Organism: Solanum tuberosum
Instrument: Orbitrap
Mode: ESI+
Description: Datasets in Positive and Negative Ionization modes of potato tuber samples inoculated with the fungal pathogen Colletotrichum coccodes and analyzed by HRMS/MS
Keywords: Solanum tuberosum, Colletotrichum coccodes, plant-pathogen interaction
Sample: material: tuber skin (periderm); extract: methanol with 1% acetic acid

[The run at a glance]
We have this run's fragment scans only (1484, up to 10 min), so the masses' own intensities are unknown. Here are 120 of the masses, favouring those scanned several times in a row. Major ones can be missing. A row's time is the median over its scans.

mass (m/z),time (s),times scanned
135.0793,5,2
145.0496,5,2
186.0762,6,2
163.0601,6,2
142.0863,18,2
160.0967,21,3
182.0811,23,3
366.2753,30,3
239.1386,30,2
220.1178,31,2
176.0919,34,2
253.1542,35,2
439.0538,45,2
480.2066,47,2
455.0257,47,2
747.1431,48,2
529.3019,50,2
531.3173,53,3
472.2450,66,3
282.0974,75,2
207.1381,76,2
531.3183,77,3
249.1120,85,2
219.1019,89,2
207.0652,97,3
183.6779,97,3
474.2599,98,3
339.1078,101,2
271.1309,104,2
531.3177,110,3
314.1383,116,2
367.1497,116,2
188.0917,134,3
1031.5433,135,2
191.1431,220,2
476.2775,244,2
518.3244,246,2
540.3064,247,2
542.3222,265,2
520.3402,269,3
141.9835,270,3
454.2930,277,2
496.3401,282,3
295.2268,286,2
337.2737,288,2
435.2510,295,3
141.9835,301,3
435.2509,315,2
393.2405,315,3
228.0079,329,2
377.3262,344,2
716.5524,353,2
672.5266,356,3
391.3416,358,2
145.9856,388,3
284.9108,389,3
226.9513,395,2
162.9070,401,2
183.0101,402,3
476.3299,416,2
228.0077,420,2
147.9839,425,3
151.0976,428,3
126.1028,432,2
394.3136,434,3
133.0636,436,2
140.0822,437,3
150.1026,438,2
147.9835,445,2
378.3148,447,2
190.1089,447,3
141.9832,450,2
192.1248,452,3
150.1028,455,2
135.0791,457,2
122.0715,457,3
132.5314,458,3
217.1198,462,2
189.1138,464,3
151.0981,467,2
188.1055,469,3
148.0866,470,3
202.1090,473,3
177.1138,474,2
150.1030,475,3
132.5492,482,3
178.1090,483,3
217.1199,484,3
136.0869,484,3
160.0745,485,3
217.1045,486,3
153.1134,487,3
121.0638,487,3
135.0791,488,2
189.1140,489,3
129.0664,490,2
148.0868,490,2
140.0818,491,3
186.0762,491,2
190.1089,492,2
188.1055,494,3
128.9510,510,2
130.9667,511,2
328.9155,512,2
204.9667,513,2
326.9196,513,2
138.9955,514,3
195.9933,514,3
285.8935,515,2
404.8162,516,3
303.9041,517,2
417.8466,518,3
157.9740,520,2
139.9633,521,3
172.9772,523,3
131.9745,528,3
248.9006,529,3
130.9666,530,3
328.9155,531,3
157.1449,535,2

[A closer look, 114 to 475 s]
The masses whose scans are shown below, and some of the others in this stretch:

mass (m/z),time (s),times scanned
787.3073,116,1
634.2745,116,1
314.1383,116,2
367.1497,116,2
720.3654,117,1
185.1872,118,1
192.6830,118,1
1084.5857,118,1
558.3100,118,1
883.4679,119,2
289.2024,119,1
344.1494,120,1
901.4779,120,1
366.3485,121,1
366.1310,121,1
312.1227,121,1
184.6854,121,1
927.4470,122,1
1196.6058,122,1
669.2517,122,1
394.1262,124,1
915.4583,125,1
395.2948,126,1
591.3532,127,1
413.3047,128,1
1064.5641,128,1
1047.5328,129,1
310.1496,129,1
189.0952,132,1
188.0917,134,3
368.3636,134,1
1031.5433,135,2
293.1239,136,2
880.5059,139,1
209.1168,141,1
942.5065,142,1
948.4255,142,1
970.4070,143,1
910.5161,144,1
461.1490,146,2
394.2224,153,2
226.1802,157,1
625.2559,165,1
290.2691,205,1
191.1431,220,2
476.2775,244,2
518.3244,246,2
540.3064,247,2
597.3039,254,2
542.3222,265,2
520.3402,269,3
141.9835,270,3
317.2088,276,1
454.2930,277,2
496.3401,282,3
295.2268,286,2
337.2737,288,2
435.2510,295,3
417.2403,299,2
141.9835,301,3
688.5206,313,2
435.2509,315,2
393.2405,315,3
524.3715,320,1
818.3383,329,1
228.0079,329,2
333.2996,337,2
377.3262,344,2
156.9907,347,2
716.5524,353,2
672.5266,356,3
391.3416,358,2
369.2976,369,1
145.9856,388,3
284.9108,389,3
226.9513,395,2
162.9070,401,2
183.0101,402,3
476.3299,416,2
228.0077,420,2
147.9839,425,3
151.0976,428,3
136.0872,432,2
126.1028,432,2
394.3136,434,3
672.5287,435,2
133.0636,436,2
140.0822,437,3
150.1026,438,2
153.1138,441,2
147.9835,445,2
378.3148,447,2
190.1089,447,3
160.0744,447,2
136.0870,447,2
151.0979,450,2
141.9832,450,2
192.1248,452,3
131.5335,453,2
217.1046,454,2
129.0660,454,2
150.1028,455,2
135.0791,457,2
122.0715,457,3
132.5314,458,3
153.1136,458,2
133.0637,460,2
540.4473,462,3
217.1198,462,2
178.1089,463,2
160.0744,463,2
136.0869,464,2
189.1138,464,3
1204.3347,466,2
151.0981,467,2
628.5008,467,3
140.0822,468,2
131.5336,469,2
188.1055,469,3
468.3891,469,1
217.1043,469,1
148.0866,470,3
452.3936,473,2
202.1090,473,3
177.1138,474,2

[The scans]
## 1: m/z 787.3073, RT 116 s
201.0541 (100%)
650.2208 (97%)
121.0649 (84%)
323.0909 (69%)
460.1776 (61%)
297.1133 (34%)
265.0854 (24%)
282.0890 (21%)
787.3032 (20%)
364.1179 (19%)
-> Ion C42H47N2O13+, likely [M+H]+ of C42H46N2O13; structure open. Class: Lignan glycosides.
Annotated peaks: 121.0649 C8H9O+; 201.0541 C12H9O3+; 265.0854 C17H13O3+; 282.0890 C17H14O4+•; 297.1133 C18H17O4+; 323.0909 C19H15O5+; 364.1179 C21H18NO5+; 460.1776 C27H26NO6+; 787.3032 C42H47N2O13+ precursor

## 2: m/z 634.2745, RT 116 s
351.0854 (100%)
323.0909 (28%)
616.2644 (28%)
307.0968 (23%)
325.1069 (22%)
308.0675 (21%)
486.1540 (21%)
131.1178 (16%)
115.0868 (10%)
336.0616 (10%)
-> Ion C34H40N3O9+, likely [M+H]+ of C34H39N3O9; structure open.
Annotated peaks: 115.0868 C5H11N2O+; 131.1178 C6H15N2O+; 307.0968 C19H15O4+; 308.0675 C16H10N3O4+; 325.1069 C19H17O5+; 336.0616 C17H10N3O5+; 616.2644 C34H38N3O8+

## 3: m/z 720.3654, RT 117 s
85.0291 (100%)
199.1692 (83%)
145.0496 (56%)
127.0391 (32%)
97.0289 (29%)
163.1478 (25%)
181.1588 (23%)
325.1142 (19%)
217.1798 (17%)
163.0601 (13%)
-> Ion C30H58NO18+, likely [M+NH4]+ of C30H54O18; structure open.
Annotated peaks: 85.0291 C4H5O2+; 97.0289 C5H5O2+; 127.0391 C6H7O3+; 145.0496 C6H9O4+; 163.0601 C6H11O5+; 163.1478 C12H19+; 181.1588 C12H21O+; 199.1692 C12H23O2+; 217.1798 C12H25O3+; 325.1142 C12H21O10+

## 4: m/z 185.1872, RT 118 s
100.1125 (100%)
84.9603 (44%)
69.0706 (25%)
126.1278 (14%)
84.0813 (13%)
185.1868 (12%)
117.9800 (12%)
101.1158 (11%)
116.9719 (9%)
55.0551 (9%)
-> Small ions: 126.1278 C8H16N+. No confident formula. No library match.

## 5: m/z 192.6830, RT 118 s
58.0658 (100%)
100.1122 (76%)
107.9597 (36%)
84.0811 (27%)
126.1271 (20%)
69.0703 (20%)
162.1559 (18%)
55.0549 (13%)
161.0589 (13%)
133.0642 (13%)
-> No confident formula. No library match.

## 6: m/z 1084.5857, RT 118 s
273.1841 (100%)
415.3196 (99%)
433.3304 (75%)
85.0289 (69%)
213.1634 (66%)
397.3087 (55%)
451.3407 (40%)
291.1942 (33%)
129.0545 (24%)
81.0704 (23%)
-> Ion C51H90NO23+, likely [M+NH4]+ of C51H86O23; structure open. Class: Steroids and steroid derivatives.
Annotated peaks: 81.0704 C6H9+; 85.0289 C4H5O2+; 129.0545 C6H9O3+; 213.1634 C16H21+; 273.1841 C18H25O2+; 415.3196 C27H43O3+; 433.3304 C27H45O4+; 451.3407 C27H47O5+

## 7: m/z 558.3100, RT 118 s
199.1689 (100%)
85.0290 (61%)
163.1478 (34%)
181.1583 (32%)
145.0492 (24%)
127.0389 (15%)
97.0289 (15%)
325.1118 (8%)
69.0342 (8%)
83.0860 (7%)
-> Ion C24H48NO13+, likely [M+NH4]+ of C24H44O13; structure open.
Annotated peaks: 69.0342 C4H5O+; 83.0860 C6H11+; 85.0290 C4H5O2+; 97.0289 C5H5O2+; 127.0389 C6H7O3+; 145.0492 C6H9O4+; 163.1478 C12H19+; 181.1583 C12H21O+; 199.1689 C12H23O2+; 325.1118 C12H21O10+

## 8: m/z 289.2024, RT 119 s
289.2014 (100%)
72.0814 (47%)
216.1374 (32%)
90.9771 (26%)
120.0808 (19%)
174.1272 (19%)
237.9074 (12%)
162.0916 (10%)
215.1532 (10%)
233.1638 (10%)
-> Small ions: 174.1272 C12H16N+, 120.0808 C8H10N+, 72.0814 C4H10N+. Commonly read as 120.0808 (phenylalanine immonium), though other structures fit. No confident formula. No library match.

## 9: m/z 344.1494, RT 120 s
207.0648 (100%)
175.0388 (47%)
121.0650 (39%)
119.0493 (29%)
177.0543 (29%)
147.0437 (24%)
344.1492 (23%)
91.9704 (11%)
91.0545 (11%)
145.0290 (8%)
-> Tentative: N-trans-Sinapoyltyramine (C19H21NO5, [M+H]+), COc1cc(C=CC(=O)NCCc2ccc(O)cc2)cc(OC)c1O, or a close isomer. Class: Phenylpropanoids and polyketides > Cinnamic acids and derivatives.
Annotated peaks: 91.0545 C7H7+; 119.0493 C8H7O+; 121.0650 C8H9O+; 145.0290 C9H5O2+; 147.0437 C9H7O2+; 175.0388 C10H7O3+; 207.0648 C11H11O4+; 344.1492 C19H22NO5+ precursor

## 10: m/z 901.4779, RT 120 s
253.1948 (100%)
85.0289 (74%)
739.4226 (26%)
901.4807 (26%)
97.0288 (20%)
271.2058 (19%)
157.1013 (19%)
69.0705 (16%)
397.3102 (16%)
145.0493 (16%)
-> Ion formula C45H73O18+; adduct and structure open.
Annotated peaks: 69.0705 C5H9+; 85.0289 C4H5O2+; 97.0288 C5H5O2+; 145.0493 C6H9O4+; 157.1013 C12H13+; 253.1948 C19H25+; 271.2058 C19H27O+; 397.3102 C27H41O2+; 901.4807 C45H73O18+ precursor

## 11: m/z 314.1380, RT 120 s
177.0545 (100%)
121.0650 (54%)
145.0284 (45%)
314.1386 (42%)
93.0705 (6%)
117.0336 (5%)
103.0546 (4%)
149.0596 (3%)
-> feruloyltyramine, C18H19NO4, [M+H]+, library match (level 2). SMILES COc1cc(C=CC(=O)NCCc2ccc(O)cc2)ccc1O. Belongs to Phenols.
Annotated peaks: 93.0705 C7H9+; 103.0546 C8H7+; 117.0336 C8H5O+; 121.0650 C8H9O+; 145.0284 C9H5O2+; 149.0596 C9H9O2+; 177.0545 C10H9O3+ feruloyl acylium; 314.1386 C18H20NO4+ precursor

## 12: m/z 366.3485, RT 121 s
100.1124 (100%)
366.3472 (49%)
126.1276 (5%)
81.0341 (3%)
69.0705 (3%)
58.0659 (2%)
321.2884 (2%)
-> Ranked ion formulas (unconfirmed): C22H44N3O+, score 0.69. Top candidate: [M+H]+ of C22H43N3O. If C22H44N3O+: assigned product ions: 126.1276 C8H16N+, 100.1124 C6H14N+. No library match.

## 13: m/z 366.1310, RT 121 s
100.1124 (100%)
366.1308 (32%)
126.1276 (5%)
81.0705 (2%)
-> Comes out with scan 9, and the two masses fit one molecule, C19H21NO5, as [M+H]+ there and [M+Na]+ here. From this scan alone: Tentatively n-feruloyl-3-methoxytyramine, COc1cc(C=CC(=O)NCCc2ccc(O)c(OC)c2)ccc1O (C19H21NO5, [M+Na]+). Another ion of the same compound would help confirm this.
Annotated peaks: 100.1124 C6H14N+; 126.1276 C8H16N+; 366.1308 C19H21NNaO5+ precursor

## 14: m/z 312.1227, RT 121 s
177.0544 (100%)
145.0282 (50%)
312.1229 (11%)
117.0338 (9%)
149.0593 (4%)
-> Ion formula C18H18NO4+; adduct and structure open.
Annotated peaks: 117.0338 C8H5O+; 145.0282 C9H5O2+; 177.0544 C10H9O3+; 312.1229 C18H18NO4+ precursor

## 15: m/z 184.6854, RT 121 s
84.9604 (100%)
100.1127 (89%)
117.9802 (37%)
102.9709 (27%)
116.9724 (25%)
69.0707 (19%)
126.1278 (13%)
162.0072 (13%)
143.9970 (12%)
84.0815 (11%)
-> No confident formula. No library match.

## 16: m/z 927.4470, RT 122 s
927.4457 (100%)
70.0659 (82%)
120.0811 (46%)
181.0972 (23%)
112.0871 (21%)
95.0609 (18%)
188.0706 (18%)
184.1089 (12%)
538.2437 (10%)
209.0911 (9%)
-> Tentative composition C45H59N12O10+.
Annotated peaks: 70.0659 C4H8N+; 95.0609 C5H7N2+; 112.0871 C5H10N3+; 120.0811 C8H10N+; 181.0972 C9H13N2O2+; 184.1089 C8H14N3O2+; 188.0706 C11H10NO2+; 209.0911 C8H11N5O2+•; 927.4457 C45H59N12O10+ precursor

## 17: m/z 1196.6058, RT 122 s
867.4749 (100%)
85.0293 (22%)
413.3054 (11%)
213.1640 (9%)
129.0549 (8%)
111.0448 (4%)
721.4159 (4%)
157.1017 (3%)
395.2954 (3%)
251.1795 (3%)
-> Ion C56H94NO26+, likely [M+NH4]+ of C56H90O26; structure open.
Annotated peaks: 85.0293 C4H5O2+; 111.0448 C6H7O2+; 129.0549 C6H9O3+; 213.1640 C16H21+; 413.3054 C27H41O3+; 867.4749 C45H71O16+

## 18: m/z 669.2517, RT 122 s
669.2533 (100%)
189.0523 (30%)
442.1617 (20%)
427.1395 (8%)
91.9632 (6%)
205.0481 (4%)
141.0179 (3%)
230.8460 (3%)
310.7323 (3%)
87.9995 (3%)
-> Ion C33H42NaO13+, likely [M+Na]+ of C33H42O13; structure open.
Annotated peaks: 141.0179 C6H5O4+; 189.0523 C9H10NaO3+; 205.0481 C9H10NaO4+; 427.1395 C23H23O8+; 669.2533 C33H42NaO13+ precursor
Structure candidates for C33H42O13 [M+Na]+, most likely first: COc1cc(CC2COC(c3cc(OC)c(OC(CO)C(O)c4cc(OC)c(O)c(OC)c4)c(OC)c3)C2CO)cc(OC)c1O (in silico): 0.13; none of these: 0.87

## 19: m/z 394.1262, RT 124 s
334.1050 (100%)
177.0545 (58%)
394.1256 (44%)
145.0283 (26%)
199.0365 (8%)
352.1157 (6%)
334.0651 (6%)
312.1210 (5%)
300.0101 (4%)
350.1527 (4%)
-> Ion C20H21NNaO6+, likely [M+Na]+ of C20H21NO6; structure open. Class: Cinnamic acids and derivatives.
Annotated peaks: 145.0283 C9H5O2+; 177.0545 C10H9O3+; 199.0365 C10H8NaO3+; 312.1210 C16H19NNaO4+; 334.1050 C18H17NNaO4+; 352.1157 C18H19NNaO5+; 394.1256 C20H21NNaO6+ precursor
Structure candidates for C20H21NO6 [M+Na]+, most likely first: COc1cc(C=CC(=O)NCC(OC(C)=O)c2ccc(O)cc2)ccc1O (in silico): 0.21; none of these: 0.79

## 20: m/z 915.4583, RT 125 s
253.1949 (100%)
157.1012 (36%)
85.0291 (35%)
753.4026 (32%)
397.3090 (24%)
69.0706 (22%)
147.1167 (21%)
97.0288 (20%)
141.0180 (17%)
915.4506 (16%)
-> Tentative composition C45H71O19+.
Annotated peaks: 69.0706 C5H9+; 85.0291 C4H5O2+; 97.0288 C5H5O2+; 141.0180 C6H5O4+; 147.1167 C11H15+; 157.1012 C12H13+; 253.1949 C19H25+; 397.3090 C27H41O2+; 915.4506 C45H71O19+ precursor

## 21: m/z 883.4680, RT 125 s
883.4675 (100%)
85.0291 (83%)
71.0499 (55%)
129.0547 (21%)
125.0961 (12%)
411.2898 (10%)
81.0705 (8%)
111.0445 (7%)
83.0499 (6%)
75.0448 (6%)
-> Tentative composition C45H71O17+. Another ion of the same compound would help confirm this.
Annotated peaks: 71.0499 C4H7O+; 75.0448 C3H7O2+; 81.0705 C6H9+; 83.0499 C5H7O+; 85.0291 C4H5O2+; 111.0445 C6H7O2+; 125.0961 C8H13O+; 129.0547 C6H9O3+; 411.2898 C27H39O3+; 883.4675 C45H71O17+ precursor

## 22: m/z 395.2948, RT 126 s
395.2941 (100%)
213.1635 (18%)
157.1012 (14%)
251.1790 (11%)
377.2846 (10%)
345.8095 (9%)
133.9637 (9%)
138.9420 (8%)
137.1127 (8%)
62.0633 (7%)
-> Tentative composition C27H39O2+.
Annotated peaks: 157.1012 C12H13+; 213.1635 C16H21+; 251.1790 C19H23+; 377.2846 C27H37O+; 395.2941 C27H39O2+ precursor
Structure candidates for C27H38O2 [M+H]+, most likely first: C=C1C(=CC=C2CCCC3(C)C(CCC4=CC(=O)CCC4)CCC23)CCCC1O: 0.11; C=C1C(=CC=C2CCCC3(C)C2CCC3C(C)C#CC=C(C)C)CC(O)CC1O: 0.07; C=C1C(=CC=C2CCCC3(C)C2CCC3C(C)C=CC(=O)C2CC2)CCCC1O: 0.05; Cc1cccc2c1CCC1C2CCC2(C)C1CC1OC3(CCC(C)CO3)C(C)C12: 0.04; none of these: 0.73

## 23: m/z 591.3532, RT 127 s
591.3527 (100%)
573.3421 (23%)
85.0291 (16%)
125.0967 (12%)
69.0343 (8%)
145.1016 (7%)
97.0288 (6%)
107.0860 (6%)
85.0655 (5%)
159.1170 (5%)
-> Ion formula C33H51O9+; adduct and structure open. Class: Steroids and steroid derivatives.
Annotated peaks: 69.0343 C4H5O+; 85.0291 C4H5O2+; 85.0655 C5H9O+; 97.0288 C5H5O2+; 107.0860 C8H11+; 125.0967 C8H13O+; 145.1016 C11H13+; 159.1170 C12H15+; 573.3421 C33H49O8+; 591.3527 C33H51O9+ precursor

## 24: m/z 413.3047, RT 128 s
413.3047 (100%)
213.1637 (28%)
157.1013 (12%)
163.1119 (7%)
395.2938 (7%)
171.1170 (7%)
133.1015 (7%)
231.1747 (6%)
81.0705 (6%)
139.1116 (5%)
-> Ion formula C27H41O3+; adduct and structure open.
Annotated peaks: 81.0705 C6H9+; 133.1015 C10H13+; 139.1116 C9H15O+; 157.1013 C12H13+; 163.1119 C11H15O+; 171.1170 C13H15+; 213.1637 C16H21+; 231.1747 C16H23O+; 395.2938 C27H39O2+; 413.3047 C27H41O3+ precursor

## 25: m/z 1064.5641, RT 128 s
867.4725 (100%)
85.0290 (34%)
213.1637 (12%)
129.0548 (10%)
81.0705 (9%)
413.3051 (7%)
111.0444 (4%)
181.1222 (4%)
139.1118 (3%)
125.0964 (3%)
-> Ion C51H86NO22+, likely [M+NH4]+ of C51H82O22; structure open. Class: Steroids and steroid derivatives.
Annotated peaks: 81.0705 C6H9+; 85.0290 C4H5O2+; 111.0444 C6H7O2+; 129.0548 C6H9O3+; 213.1637 C16H21+; 413.3051 C27H41O3+; 867.4725 C45H71O16+

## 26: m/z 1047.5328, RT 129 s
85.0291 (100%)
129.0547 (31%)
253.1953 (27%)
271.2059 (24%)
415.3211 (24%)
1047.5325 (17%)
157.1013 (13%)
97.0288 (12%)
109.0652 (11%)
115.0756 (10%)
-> Ion C51H83O22+, likely [M+H-H2O]+ of C51H84O23; structure open. Class: Steroids and steroid derivatives.
Annotated peaks: 85.0291 C4H5O2+; 97.0288 C5H5O2+; 109.0652 C7H9O+; 115.0756 C6H11O2+; 129.0547 C6H9O3+; 157.1013 C12H13+; 253.1953 C19H25+; 271.2059 C19H27O+; 415.3211 C27H43O3+; 1047.5325 C51H83O22+ precursor
Structure candidates for C51H84O23 [M+H-H2O]+, most likely first: CC(CCC1(O)OC2CC3C4CC=C5CC(OC6OC(COC7OC(CO)C(O)C(O)C7O)C(O)C(O)C6OC6OC(C)C(O)C(O)C6O)CCC5(C)C4CCC3(C)C2C1C)COC1OC(CO)C(O)C(O)C1O: 0.07; Protodeltonin, CC(CCC1(O)OC2CC3C4CC=C5CC(OC6OC(CO)C(OC7OC(CO)C(O)C(O)C7O)C(O)C6OC6OC(C)C(O)C(O)C6O)CCC5(C)C4CCC3(C)C2C1C)COC1OC(CO)C(O)C(O)C1O: 0.04; none of these: 0.89

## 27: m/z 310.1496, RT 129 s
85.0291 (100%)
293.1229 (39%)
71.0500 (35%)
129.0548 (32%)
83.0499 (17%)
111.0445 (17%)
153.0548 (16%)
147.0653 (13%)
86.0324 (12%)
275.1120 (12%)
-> Tentative composition C12H24NO8+. Another ion of the same compound would help confirm this.
Annotated peaks: 71.0500 C4H7O+; 83.0499 C5H7O+; 85.0291 C4H5O2+; 111.0445 C6H7O2+; 129.0548 C6H9O3+; 147.0653 C6H11O4+; 153.0548 C8H9O3+; 275.1120 C12H19O7+; 293.1229 C12H21O8+

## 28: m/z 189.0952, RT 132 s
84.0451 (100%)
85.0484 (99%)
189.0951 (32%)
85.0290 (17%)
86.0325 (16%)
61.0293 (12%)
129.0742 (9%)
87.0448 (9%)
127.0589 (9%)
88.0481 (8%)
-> Ion formula C8H14NO4+; adduct and structure open. The selected precursor is its M+1 isotope peak.

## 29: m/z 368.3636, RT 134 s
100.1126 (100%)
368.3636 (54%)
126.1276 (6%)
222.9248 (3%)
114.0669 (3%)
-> Ion C22H46N3O+, likely [M+H]+ of C22H45N3O; structure open.
Annotated peaks: 100.1126 C6H14N+; 126.1276 C8H16N+; 368.3636 C22H46N3O+ precursor
Structure candidates for C22H45N3O [M+H]+, most likely first: C=CCCCCCCCC(=O)N(CCCCN(C)C)CCCCN(C)C (in silico): 0.20; none of these: 0.80

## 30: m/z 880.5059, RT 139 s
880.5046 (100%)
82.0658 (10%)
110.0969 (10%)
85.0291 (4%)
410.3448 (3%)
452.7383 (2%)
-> Small ions: 110.0969 C7H12N+, 85.0291 C4H5O2+, 82.0658 C5H8N+. No confident formula. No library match.

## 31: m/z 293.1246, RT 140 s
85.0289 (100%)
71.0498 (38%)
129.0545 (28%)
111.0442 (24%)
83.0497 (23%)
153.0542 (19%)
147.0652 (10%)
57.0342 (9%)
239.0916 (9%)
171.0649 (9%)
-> Tentative composition C12H21O8+. A better scan would help confirm this.
Annotated peaks: 57.0342 C3H5O+; 71.0498 C4H7O+; 83.0497 C5H7O+; 85.0289 C4H5O2+; 111.0442 C6H7O2+; 129.0545 C6H9O3+; 147.0652 C6H11O4+; 153.0542 C8H9O3+; 171.0649 C8H11O4+; 239.0916 C12H15O5+
Structure candidates for C12H22O9 [M+H-H2O]+, most likely first: alpha-Rha-(1->2)-Rha, CC1OC(OC2C(O)OC(C)C(O)C2O)C(O)C(O)C1O: 0.12; none of these: 0.88

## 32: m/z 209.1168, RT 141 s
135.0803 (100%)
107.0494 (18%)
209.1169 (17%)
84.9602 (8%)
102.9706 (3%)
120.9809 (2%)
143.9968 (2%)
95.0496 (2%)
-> Tentative composition C12H17O3+. A better scan would help confirm this.
Annotated peaks: 107.0494 C7H7O+; 135.0803 C9H11O+; 209.1169 C12H17O3+ precursor

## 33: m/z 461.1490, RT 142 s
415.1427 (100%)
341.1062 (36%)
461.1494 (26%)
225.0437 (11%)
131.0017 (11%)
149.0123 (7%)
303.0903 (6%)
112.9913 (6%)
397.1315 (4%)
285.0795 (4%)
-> Precursor loses CH2O2 to 415.1427. Ranked ion formulas (unconfirmed): C21H25N4O6S+, score 0.48. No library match.

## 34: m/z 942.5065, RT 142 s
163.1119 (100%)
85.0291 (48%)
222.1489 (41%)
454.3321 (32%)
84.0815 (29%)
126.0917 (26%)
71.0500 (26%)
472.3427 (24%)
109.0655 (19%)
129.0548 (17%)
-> Small ions: 129.0548 C6H9O3+, 126.0917 C7H12NO+, 109.0655 C7H9O+, 85.0291 C4H5O2+, 84.0815 C5H10N+, 71.0500 C4H7O+. Commonly read as 84.0815 (lysine or pipecolate immonium), though other structures fit. No confident formula. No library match.

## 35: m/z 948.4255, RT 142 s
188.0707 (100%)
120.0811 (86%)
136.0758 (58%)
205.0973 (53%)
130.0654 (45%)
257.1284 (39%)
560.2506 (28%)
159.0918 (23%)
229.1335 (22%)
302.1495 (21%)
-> Ion C49H58N9O11+, likely [M+H]+ of C49H57N9O11; structure open.
Annotated peaks: 120.0811 C8H10N+; 130.0654 C9H8N+; 136.0758 C8H10NO+; 159.0918 C10H11N2+; 188.0707 C11H10NO2+; 205.0973 C11H13N2O2+; 229.1335 C14H17N2O+; 257.1284 C15H17N2O2+; 302.1495 C16H20N3O3+

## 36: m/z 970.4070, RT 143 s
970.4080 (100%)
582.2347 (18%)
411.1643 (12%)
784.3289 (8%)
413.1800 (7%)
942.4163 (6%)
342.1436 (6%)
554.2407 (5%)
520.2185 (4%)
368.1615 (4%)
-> Appears at about the same time as scan 35, and the two masses fit one molecule, C49H57N9O11, as [M+H]+ there and [M+Na]+ here. So this ion is probably C49H57N9NaO11+.
Annotated peaks: 942.4163 C48H57N9NaO10+; 970.4080 C49H57N9NaO11+ precursor

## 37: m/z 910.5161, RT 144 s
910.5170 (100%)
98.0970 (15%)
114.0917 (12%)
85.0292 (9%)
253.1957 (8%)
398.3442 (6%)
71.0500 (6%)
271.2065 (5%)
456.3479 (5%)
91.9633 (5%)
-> Tentative composition C47H76NO16+.
Annotated peaks: 71.0500 C4H7O+; 85.0292 C4H5O2+; 98.0970 C6H12N+; 114.0917 C6H12NO+; 253.1957 C19H25+; 271.2065 C19H27O+; 398.3442 C27H44NO+; 456.3479 C29H46NO3+; 910.5170 C47H76NO16+ precursor
Structure candidates for C47H75NO16 [M+H]+, most likely first: CC(=O)OC1CC(C)CN2C3CC4C5CC=C6CC(OC7OC(CO)C(OC8OC(C)C(O)C(O)C8O)C(O)C7OC7OC(C)C(O)C(O)C7O)CCC6(C)C5CCC4(C)C3C(C)C12: 0.20; none of these: 0.80

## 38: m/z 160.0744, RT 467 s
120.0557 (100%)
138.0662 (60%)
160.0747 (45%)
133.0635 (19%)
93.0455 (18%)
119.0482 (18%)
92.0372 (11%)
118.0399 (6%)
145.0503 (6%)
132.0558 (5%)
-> Precursor loses HCN to 133.0635. Small ions: 132.0558 C7H6N3+, 120.0557 C6H6N3+, 118.0399 C6H4N3+. No confident formula. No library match.

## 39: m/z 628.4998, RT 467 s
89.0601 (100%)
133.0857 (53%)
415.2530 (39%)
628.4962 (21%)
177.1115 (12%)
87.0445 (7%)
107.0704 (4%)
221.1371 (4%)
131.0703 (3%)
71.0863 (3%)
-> Tentatively CCCCCCCCCCCCCCOCCOCCOCCOCCOCCOCCOCCOCCOCCO or a related isomer (C32H66O10, [M+NH4]+).
Annotated peaks: 87.0445 C4H7O2+; 89.0601 C4H9O2+; 107.0704 C4H11O3+; 133.0857 C6H13O3+; 177.1115 C8H17O4+; 415.2530 C18H39O10+; 628.4962 C32H70NO10+ precursor

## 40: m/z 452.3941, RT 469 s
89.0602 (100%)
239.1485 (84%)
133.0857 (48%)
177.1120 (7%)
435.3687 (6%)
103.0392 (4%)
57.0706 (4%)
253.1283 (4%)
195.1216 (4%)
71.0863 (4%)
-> [M+NH4]+ of C24H50O6; probably CCCCCCCCCCCCCCOCCOCCOCCOCCOCCO or a near isomer. Class: Organooxygen compounds.
Annotated peaks: 57.0706 C4H9+; 103.0392 C4H7O3+; 239.1485 C10H23O6+; 435.3687 C24H51O6+

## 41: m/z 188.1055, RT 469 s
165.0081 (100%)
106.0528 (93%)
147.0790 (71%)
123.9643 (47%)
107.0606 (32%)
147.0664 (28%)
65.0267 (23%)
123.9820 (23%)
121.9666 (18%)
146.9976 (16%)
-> No confident formula. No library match.

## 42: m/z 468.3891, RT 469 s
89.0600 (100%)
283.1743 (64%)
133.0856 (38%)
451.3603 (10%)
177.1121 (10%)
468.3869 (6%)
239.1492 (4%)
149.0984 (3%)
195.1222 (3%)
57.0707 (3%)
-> Ion C24H54NO7+, likely [M+NH4]+ of C24H50O7; structure open. Class: Organooxygen compounds.
Annotated peaks: 239.1492 C10H23O6+; 283.1743 C12H27O7+; 468.3869 C24H54NO7+ precursor
Structure candidates for C24H50O7 [M+NH4]+, most likely first: Hexaethylene glycol monododecyl ether, CCCCCCCCCCCCOCCOCCOCCOCCOCCOCCO: 0.38; CCCCCCCCCCC(C)OCCOCCOCCOCCOCCOCCO (in silico): 0.05; none of these: 0.57

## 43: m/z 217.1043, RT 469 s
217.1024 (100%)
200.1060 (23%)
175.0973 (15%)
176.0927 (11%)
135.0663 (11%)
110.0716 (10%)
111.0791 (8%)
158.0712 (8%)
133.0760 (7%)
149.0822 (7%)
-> Small ions: 133.0760 C8H9N2+. No confident formula. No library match.

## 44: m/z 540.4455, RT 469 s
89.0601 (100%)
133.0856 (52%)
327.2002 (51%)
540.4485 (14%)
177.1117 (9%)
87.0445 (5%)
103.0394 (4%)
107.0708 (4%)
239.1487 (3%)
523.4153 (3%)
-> Tentatively CCCCCCCCCCCCCCOCCOCCOCCOCCOCCOCCOCCO or a related isomer (C28H58O8, [M+NH4]+). Class: Organooxygen compounds.
Annotated peaks: 87.0445 C4H7O2+; 327.2002 C14H31O8+; 540.4485 C28H62NO8+ precursor

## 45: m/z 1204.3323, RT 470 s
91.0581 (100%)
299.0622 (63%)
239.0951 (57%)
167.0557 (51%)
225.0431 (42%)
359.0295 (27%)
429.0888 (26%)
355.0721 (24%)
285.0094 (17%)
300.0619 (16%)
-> Reads as siloxane background ion.

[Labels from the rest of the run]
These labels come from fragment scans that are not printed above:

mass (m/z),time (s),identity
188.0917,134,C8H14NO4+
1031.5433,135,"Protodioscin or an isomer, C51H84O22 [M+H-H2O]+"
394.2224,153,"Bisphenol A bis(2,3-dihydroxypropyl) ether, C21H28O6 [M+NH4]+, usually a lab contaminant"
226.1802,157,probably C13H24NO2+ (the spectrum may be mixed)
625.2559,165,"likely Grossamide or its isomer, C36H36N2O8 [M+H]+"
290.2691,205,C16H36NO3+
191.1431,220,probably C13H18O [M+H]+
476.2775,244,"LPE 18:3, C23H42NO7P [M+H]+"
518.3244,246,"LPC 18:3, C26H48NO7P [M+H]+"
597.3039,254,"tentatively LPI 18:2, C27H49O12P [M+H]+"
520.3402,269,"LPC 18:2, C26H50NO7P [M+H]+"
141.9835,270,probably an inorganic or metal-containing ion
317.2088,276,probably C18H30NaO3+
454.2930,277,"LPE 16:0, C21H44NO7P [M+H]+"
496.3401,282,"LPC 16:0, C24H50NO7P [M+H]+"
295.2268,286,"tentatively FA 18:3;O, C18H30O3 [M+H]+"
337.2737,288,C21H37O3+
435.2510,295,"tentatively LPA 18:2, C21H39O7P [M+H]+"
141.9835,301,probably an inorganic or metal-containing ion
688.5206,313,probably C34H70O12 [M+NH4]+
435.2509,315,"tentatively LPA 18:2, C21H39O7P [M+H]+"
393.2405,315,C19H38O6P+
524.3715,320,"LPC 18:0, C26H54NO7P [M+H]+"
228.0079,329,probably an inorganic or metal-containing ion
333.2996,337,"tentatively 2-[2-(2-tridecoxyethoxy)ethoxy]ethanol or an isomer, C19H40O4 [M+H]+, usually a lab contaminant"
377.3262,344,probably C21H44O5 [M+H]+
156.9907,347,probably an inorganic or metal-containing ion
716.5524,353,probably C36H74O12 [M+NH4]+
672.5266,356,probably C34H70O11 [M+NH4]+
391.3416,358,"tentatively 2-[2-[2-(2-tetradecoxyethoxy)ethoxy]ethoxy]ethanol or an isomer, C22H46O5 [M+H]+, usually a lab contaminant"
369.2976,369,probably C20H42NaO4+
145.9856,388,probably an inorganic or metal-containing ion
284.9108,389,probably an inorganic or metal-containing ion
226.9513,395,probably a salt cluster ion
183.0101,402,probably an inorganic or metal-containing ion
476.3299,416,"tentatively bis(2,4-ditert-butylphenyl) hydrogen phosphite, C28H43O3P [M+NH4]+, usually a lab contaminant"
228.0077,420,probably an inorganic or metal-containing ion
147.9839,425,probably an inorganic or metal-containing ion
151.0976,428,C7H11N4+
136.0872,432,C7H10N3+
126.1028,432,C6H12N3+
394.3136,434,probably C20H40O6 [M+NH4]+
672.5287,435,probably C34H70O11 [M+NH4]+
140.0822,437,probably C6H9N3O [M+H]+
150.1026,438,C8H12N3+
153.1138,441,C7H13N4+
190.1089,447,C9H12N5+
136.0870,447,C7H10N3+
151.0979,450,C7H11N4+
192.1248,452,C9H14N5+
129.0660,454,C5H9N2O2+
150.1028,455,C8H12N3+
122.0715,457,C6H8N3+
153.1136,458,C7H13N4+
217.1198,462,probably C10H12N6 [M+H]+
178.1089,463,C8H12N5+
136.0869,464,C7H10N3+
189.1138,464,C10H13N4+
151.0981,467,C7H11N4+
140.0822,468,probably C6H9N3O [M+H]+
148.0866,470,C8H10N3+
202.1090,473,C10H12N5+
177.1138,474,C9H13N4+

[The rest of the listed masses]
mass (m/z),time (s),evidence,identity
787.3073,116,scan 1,probably C42H46N2O13 [M+H]+
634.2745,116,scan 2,probably C34H39N3O9 [M+H]+
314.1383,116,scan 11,"putatively feruloyltyramine, C18H19NO4 [M+H]+"
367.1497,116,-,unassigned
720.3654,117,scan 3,probably C30H54O18 [M+NH4]+
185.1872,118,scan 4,unassigned
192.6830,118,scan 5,unassigned
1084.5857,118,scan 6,probably C51H86O23 [M+NH4]+
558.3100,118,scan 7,probably C24H44O13 [M+NH4]+
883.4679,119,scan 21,tentatively C45H71O17+
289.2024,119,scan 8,unassigned
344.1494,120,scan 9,"tentatively N-trans-Sinapoyltyramine or an isomer, C19H21NO5 [M+H]+"
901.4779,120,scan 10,C45H73O18+
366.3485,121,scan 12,unassigned
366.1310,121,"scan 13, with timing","tentatively n-feruloyl-3-methoxytyramine, C19H21NO5 [M+Na]+, though it may just be [M+Na]+ of the molecule that gives 344.1494 (tentatively N-trans-Sinapoyltyramine or an isomer)"
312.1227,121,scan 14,C18H18NO4+
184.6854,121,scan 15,unassigned
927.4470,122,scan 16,tentatively C45H59N12O10+
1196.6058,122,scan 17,probably C56H90O26 [M+NH4]+
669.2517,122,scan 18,probably C33H42O13 [M+Na]+
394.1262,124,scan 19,probably C20H21NO6 [M+Na]+
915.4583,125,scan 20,tentatively C45H71O19+
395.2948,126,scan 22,tentatively C27H39O2+
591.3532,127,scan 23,C33H51O9+
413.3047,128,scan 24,C27H41O3+
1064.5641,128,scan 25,probably C51H82O22 [M+NH4]+
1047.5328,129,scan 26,probably C51H84O23 [M+H-H2O]+
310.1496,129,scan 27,tentatively C12H24NO8+
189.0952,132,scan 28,perhaps an isotope peak of C8H14NO4+
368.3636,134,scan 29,probably C22H45N3O [M+H]+
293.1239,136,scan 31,tentatively C12H21O8+
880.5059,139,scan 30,unassigned
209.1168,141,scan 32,tentatively C12H17O3+
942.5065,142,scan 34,unassigned
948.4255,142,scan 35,probably C49H57N9O11 [M+H]+
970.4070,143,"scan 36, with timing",probably [M+Na]+ of the molecule that gives 948.4255 (C49H57N9O11)
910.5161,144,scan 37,tentatively C47H76NO16+
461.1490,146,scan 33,unassigned
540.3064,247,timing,probably [M+Na]+ of the molecule that gives 518.3244 (LPC 18:3)
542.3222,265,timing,probably [M+Na]+ of the molecule that gives 520.3402 (LPC 18:2)
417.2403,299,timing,probably [M+H-H2O]+ of the molecule that gives 435.2510 (tentatively LPA 18:2)
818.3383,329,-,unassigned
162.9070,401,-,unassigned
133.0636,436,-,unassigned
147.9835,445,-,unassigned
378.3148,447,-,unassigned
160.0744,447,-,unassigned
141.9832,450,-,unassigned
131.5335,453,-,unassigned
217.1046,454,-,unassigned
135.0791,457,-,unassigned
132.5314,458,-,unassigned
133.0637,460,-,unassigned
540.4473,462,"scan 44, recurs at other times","tentatively CCCCCCCCCCCCCCOCCOCCOCCOCCOCCOCCOCCO or an isomer, C28H58O8 [M+NH4]+, usually a lab contaminant (perhaps background, or a peak's tail)"
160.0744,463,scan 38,unassigned
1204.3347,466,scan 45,probably a siloxane background ion
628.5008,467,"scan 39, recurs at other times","tentatively CCCCCCCCCCCCCCOCCOCCOCCOCCOCCOCCOCCOCCOCCO or an isomer, C32H66O10 [M+NH4]+, usually a lab contaminant (perhaps background, or a peak's tail)"
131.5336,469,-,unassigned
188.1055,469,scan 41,unassigned
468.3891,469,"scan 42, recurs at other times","probably C24H50O7 [M+NH4]+ (perhaps background, or a peak's tail)"
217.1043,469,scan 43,unassigned
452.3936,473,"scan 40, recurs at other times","likely CCCCCCCCCCCCCCOCCOCCOCCOCCOCCO or an isomer, C24H50O6 [M+NH4]+, usually a lab contaminant (perhaps background, or a peak's tail)"

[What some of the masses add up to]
- At 142 s, 2 masses probably come from one molecule, C49H57N9O11: 948.4255 [M+H]+ and 970.4070 [M+Na]+.
- At 246 s, 2 masses probably come from one molecule, LPC 18:3 (C26H48NO7P): 518.3244 [M+H]+ and 540.3064 [M+Na]+.
- At 269 s, 2 masses probably come from one molecule, LPC 18:2 (C26H50NO7P): 520.3402 [M+H]+ and 542.3222 [M+Na]+.
- At 295 s, 2 masses probably come from one molecule, tentatively LPA 18:2 (C21H39O7P): 435.2510 [M+H]+ and 417.2403 [M+H-H2O]+.